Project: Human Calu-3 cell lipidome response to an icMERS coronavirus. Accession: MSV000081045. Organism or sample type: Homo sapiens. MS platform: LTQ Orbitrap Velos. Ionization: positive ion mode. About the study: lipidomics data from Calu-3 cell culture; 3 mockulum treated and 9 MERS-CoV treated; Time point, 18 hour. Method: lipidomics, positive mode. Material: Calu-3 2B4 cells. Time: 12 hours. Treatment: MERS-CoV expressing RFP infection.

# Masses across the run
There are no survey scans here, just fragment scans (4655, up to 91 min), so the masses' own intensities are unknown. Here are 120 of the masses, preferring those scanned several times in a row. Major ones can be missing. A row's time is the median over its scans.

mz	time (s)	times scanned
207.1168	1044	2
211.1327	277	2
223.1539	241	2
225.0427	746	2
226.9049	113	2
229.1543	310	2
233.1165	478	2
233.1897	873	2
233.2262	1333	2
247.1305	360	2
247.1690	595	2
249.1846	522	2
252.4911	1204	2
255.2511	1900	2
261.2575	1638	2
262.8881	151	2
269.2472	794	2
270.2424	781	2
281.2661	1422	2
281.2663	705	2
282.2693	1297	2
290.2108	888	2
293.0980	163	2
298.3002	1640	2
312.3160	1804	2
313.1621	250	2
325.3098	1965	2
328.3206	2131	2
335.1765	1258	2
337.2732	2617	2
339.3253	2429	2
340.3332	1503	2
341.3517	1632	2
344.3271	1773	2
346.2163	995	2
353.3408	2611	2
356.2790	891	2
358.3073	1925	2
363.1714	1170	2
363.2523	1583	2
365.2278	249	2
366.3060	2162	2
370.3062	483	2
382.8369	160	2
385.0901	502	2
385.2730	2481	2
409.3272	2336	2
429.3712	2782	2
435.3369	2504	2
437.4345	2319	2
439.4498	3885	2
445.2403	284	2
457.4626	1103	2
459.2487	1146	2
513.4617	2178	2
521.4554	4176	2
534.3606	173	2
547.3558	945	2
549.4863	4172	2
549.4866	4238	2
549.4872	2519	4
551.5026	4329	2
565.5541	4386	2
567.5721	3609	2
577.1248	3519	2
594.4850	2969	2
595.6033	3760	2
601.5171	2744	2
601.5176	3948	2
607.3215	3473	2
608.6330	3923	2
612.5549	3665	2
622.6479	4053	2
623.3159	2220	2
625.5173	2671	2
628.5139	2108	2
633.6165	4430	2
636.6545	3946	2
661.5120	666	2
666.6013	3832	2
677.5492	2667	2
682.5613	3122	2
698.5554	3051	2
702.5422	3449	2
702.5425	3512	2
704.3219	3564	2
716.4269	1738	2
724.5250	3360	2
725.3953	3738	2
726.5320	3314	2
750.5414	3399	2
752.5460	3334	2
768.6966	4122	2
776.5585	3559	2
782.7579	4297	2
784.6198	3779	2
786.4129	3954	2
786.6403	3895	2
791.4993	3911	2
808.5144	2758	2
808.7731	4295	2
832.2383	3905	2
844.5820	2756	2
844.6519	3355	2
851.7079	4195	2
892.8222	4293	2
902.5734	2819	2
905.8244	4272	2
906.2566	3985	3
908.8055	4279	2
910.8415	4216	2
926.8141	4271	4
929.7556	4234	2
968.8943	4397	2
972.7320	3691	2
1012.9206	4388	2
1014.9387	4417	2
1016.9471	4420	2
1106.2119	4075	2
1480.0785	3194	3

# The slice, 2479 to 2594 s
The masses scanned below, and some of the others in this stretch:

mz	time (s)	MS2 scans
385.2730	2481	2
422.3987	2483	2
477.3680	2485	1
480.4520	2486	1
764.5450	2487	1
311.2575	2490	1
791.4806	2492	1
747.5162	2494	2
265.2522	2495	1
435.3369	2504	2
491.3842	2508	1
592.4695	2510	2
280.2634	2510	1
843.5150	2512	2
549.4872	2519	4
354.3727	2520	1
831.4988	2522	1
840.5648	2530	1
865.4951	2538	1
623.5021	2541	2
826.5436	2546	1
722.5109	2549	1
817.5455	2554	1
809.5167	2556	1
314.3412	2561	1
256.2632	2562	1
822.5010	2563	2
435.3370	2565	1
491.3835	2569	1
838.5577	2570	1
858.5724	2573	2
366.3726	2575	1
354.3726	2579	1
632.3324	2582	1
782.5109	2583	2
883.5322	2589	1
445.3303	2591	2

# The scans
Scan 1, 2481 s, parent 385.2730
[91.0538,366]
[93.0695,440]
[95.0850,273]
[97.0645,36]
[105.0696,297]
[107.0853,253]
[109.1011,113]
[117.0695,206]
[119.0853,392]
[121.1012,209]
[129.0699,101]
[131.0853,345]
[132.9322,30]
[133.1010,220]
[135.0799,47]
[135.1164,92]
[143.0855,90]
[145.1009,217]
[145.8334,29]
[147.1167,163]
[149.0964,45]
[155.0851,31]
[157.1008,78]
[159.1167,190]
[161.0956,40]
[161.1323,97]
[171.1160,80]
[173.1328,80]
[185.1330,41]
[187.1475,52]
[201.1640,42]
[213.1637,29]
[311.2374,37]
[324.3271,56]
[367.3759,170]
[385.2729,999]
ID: Ion formula C25H37O3+; adduct and structure open. Estimated probability 1.00.
Peaks: 91.0538 = C7H7+; 93.0695 = C7H9+; 95.0850 = C7H11+; 97.0645 = C6H9O+; 105.0696 = C8H9+; 107.0853 = C8H11+; 109.1011 = C8H13+; 117.0695 = C9H9+; 119.0853 = C9H11+; 121.1012 = C9H13+; 129.0699 = C10H9+; 131.0853 = C10H11+; 133.1010 = C10H13+; 135.0799 = C9H11O+; 135.1164 = C10H15+; 143.0855 = C11H11+; 145.1009 = C11H13+; 147.1167 = C11H15+; 149.0964 = C10H13O+; 155.0851 = C12H11+; 157.1008 = C12H13+; 159.1167 = C12H15+; 161.0956 = C11H13O+; 161.1323 = C12H17+; 171.1160 = C13H15+; 173.1328 = C13H17+; 185.1330 = C14H17+; 187.1475 = C14H19+; 201.1640 = C15H21+; 213.1637 = C16H21+; 311.2374 = C22H31O+ loss of C3H6O2; 385.2729 = C25H37O3+ (precursor)

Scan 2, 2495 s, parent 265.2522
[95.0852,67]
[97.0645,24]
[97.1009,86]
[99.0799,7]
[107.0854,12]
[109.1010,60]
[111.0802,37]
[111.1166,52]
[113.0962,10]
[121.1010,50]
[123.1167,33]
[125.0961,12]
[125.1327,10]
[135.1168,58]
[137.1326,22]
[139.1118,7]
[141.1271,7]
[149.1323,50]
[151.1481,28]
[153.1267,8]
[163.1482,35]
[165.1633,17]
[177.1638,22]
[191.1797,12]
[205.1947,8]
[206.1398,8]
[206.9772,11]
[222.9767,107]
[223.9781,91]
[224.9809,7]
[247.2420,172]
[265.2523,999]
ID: Ion formula C18H33O+; adduct and structure open. Estimated probability 1.00. Class: Fatty Acyls.
Peaks: 95.0852 = C7H11+; 97.0645 = C6H9O+; 97.1009 = C7H13+; 99.0799 = C6H11O+; 107.0854 = C8H11+; 109.1010 = C8H13+; 111.0802 = C7H11O+; 111.1166 = C8H15+; 113.0962 = C7H13O+; 121.1010 = C9H13+; 123.1167 = C9H15+; 125.0961 = C8H13O+; 125.1327 = C9H17+; 135.1168 = C10H15+; 137.1326 = C10H17+; 139.1118 = C9H15O+; 141.1271 = C9H17O+; 149.1323 = C11H17+; 151.1481 = C11H19+; 153.1267 = C10H17O+; 163.1482 = C12H19+; 165.1633 = C12H21+; 177.1638 = C13H21+ loss of C5H12O; 191.1797 = C14H23+ loss of C4H10O; 205.1947 = C15H25+ loss of C3H8O; 247.2420 = C18H31+ loss of H2O; 265.2523 = C18H33O+ (precursor)

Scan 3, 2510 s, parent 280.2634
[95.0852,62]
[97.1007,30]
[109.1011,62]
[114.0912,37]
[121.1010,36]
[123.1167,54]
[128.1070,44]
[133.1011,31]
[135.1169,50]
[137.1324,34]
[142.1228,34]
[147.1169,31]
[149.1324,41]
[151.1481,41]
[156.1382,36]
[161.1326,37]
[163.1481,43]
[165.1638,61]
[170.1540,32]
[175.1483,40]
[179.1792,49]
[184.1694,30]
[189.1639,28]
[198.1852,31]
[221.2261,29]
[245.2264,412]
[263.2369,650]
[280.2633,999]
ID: Ion formula C18H34NO+; adduct and structure open. Estimated probability 1.00. Class: Fatty Acyls.
Peaks: 95.0852 = C7H11+; 97.1007 = C7H13+; 109.1011 = C8H13+; 114.0912 = C6H12NO+; 121.1010 = C9H13+; 123.1167 = C9H15+; 128.1070 = C7H14NO+; 133.1011 = C10H13+; 135.1169 = C10H15+; 137.1324 = C10H17+; 142.1228 = C8H16NO+; 147.1169 = C11H15+; 149.1324 = C11H17+; 151.1481 = C11H19+; 156.1382 = C9H18NO+; 163.1481 = C12H19+; 165.1638 = C12H21+; 170.1540 = C10H20NO+; 179.1792 = C13H23+; 184.1694 = C11H22NO+ loss of C7H12; 198.1852 = C12H24NO+ loss of C6H10; 221.2261 = C16H29+ loss of C2H5NO; 245.2264 = C18H29+ loss of H2O + NH3; 263.2369 = C18H31O+ loss of NH3; 280.2633 = C18H34NO+ (precursor)

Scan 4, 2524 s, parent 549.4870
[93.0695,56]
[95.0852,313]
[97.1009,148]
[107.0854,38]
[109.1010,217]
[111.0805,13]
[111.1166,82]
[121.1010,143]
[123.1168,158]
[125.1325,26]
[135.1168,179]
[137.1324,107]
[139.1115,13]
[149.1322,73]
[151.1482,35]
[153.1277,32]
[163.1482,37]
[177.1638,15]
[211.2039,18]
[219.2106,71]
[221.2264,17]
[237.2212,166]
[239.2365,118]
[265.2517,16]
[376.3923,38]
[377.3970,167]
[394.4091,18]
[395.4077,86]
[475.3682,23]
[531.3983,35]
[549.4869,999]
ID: Ion C35H65O4+, likely [M+H-H2O]+ of C35H66O5; structure open. Estimated probability 0.91. Class: Glycerolipids.
Peaks: 93.0695 = C7H9+; 95.0852 = C7H11+; 97.1009 = C7H13+; 107.0854 = C8H11+; 109.1010 = C8H13+; 111.0805 = C7H11O+; 111.1166 = C8H15+; 121.1010 = C9H13+; 123.1168 = C9H15+; 125.1325 = C9H17+; 135.1168 = C10H15+; 137.1324 = C10H17+; 139.1115 = C9H15O+; 149.1322 = C11H17+; 151.1482 = C11H19+; 153.1277 = C10H17O+; 163.1482 = C12H19+; 177.1638 = C13H21+; 219.2106 = C16H27+; 221.2264 = C16H29+; 237.2212 = C16H29O+; 239.2365 = C16H31O+; 265.2517 = C18H33O+; 549.4869 = C35H65O4+ (precursor)

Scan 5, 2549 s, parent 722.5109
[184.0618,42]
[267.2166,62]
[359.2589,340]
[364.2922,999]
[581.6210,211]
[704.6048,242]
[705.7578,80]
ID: Best ion formula, uncertain: C41H73NO7P+.

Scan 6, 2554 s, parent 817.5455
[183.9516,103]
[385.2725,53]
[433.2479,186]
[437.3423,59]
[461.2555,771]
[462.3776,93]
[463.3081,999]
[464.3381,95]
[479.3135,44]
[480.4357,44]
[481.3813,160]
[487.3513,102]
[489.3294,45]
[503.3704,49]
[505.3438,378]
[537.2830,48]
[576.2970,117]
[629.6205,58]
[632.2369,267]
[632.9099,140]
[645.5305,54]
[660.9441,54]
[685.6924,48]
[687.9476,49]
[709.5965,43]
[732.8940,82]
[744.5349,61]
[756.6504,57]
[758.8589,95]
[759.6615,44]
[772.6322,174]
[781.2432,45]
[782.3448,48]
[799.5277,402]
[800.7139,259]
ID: Tentatively the lipid PC 38:9 (C46H74NO8P, [M+NH4]+). This scan alone may not settle the call. Estimated probability 0.59.
Peaks: 433.2479 = C27H33N2O3+; 437.3423 = C30H45O2+; 461.2555 = C25H38N2O4P+; 463.3081 = C26H44N2O3P+; 464.3381 = C27H46NO5+; 481.3813 = C29H54O3P+; 489.3294 = C21H50N2O8P+; 576.2970 = C30H45N2O7P+•; 744.5349 = C44H75NO6P+ loss of C2H3NO2

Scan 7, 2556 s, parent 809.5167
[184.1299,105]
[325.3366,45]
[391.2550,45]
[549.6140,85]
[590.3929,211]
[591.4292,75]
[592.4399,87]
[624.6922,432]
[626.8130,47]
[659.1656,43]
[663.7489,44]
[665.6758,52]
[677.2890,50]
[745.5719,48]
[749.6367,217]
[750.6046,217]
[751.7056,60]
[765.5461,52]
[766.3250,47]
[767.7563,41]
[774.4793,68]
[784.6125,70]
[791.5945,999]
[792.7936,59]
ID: Best ion formula, uncertain: C41H78O13P+. Another ion of the same compound would help confirm this. Much of the strong signal is not assigned to this ion.

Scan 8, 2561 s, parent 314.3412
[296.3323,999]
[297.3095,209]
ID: Best ion formula, uncertain: C20H44NO+.

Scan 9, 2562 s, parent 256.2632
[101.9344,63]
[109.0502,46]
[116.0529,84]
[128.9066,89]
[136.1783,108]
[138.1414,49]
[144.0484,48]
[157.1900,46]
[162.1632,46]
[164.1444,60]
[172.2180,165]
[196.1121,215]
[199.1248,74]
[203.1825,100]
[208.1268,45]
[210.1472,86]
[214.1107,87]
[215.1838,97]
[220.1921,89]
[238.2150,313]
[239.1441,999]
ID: Best ion formula, uncertain: C16H34NO+. Much of the strong signal is not assigned to this ion.

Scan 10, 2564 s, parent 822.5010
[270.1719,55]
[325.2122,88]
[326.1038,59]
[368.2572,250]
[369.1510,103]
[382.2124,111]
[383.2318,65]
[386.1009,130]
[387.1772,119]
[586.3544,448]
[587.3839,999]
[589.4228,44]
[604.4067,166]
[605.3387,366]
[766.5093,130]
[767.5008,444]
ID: Best ion formula, uncertain: C44H72NO13+. This scan alone may not settle the call. Estimated probability 0.82.
Peaks: 368.2572 = C24H34NO2+; 369.1510 = C28H19N+•; 382.2124 = C24H30O4+•; 386.1009 = C23H16NO5+; 587.3839 = C34H53NO7+•; 604.4067 = C31H58NO10+; 605.3387 = C29H51NO12+•; 766.5093 = C42H72NO11+ loss of C2O2

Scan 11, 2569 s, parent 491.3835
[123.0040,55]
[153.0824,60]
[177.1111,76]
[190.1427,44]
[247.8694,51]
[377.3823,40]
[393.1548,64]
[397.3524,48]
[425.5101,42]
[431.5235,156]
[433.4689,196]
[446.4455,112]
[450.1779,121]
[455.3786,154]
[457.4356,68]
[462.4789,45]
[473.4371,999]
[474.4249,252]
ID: Best ion formula, uncertain: C29H51N2O4+. This scan alone may not settle the call. Much of the strong signal is not assigned to this ion.

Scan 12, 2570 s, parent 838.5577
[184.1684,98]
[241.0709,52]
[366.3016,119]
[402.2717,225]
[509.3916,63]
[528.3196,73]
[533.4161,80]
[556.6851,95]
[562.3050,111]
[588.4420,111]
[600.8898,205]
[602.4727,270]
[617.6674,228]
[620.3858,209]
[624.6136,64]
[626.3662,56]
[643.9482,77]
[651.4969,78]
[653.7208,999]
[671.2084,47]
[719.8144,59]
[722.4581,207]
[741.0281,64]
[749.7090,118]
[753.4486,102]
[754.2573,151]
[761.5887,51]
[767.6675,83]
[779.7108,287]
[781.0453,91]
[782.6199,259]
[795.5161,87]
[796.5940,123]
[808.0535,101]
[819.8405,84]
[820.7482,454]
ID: Best ion formula, uncertain: C46H81NO10P+. This scan alone may not settle the call. Much of the strong signal is not assigned to this ion.

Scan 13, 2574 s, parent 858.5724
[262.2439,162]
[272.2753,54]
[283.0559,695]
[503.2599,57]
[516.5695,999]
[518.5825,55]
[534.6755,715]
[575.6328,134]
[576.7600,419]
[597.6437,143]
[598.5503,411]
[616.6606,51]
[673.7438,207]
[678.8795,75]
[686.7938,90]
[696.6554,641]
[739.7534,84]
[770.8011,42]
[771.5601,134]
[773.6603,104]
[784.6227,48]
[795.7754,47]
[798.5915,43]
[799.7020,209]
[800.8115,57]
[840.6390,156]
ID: Best ion formula, uncertain: C48H81N3O8P+. Another ion of the same compound would help confirm this. Much of the strong signal is not assigned to this ion.

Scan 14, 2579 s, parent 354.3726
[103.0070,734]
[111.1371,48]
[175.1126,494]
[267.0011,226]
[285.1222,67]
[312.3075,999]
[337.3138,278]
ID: Best ion formula, uncertain: C23H48NO+. This scan alone may not settle the call.

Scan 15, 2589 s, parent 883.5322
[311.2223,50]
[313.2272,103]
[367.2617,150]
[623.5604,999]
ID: Likely the lipid PI 38:6 (C47H79O13P, [M+H]+). This scan alone may not settle the call. Estimated probability 0.90.
Peaks: 311.2223 = C18H31O4+; 623.5604 = C39H75O5+

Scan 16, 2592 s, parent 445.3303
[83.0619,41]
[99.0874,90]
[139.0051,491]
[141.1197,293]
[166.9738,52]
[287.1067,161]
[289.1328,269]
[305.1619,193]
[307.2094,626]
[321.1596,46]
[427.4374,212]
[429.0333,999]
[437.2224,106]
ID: Best ion formula, uncertain: C28H45O4+. This scan alone may not settle the call. Much of the strong signal is not assigned to this ion.

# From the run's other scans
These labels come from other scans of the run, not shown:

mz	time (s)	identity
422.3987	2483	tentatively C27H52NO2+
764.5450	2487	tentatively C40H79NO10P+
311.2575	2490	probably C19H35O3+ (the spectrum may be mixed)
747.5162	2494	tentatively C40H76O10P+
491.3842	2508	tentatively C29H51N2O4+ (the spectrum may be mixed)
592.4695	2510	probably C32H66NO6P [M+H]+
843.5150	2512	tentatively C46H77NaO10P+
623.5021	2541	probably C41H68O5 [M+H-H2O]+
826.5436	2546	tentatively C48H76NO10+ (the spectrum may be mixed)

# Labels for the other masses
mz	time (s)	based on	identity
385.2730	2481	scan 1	C25H37O3+
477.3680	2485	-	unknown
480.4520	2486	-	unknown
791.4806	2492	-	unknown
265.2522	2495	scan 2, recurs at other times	C18H33O+ (perhaps background, or a peak's tail)
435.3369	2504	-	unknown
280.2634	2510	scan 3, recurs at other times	C18H34NO+ (perhaps background, or a peak's tail)
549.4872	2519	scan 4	probably C35H66O5 [M+H-H2O]+
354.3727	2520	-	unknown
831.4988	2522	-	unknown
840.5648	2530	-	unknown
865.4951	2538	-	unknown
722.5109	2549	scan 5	tentatively C41H73NO7P+
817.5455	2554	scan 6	tentatively PC 38:9, C46H74NO8P [M+NH4]+
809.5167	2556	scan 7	tentatively C41H78O13P+ (the spectrum may be mixed)
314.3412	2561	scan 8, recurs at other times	tentatively C20H44NO+ (perhaps background, or a peak's tail)
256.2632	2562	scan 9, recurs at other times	tentatively C16H34NO+ (the spectrum may be mixed) (perhaps background, or a peak's tail)
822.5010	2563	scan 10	tentatively C44H72NO13+
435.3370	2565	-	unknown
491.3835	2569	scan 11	tentatively C29H51N2O4+ (the spectrum may be mixed)
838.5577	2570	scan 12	tentatively C46H81NO10P+ (the spectrum may be mixed)
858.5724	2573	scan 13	tentatively C48H81N3O8P+ (the spectrum may be mixed)
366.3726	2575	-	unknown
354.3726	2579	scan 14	tentatively C23H48NO+
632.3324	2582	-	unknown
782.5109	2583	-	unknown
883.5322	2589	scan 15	likely PI 38:6, C47H79O13P [M+H]+
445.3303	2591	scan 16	tentatively C28H45O4+ (the spectrum may be mixed)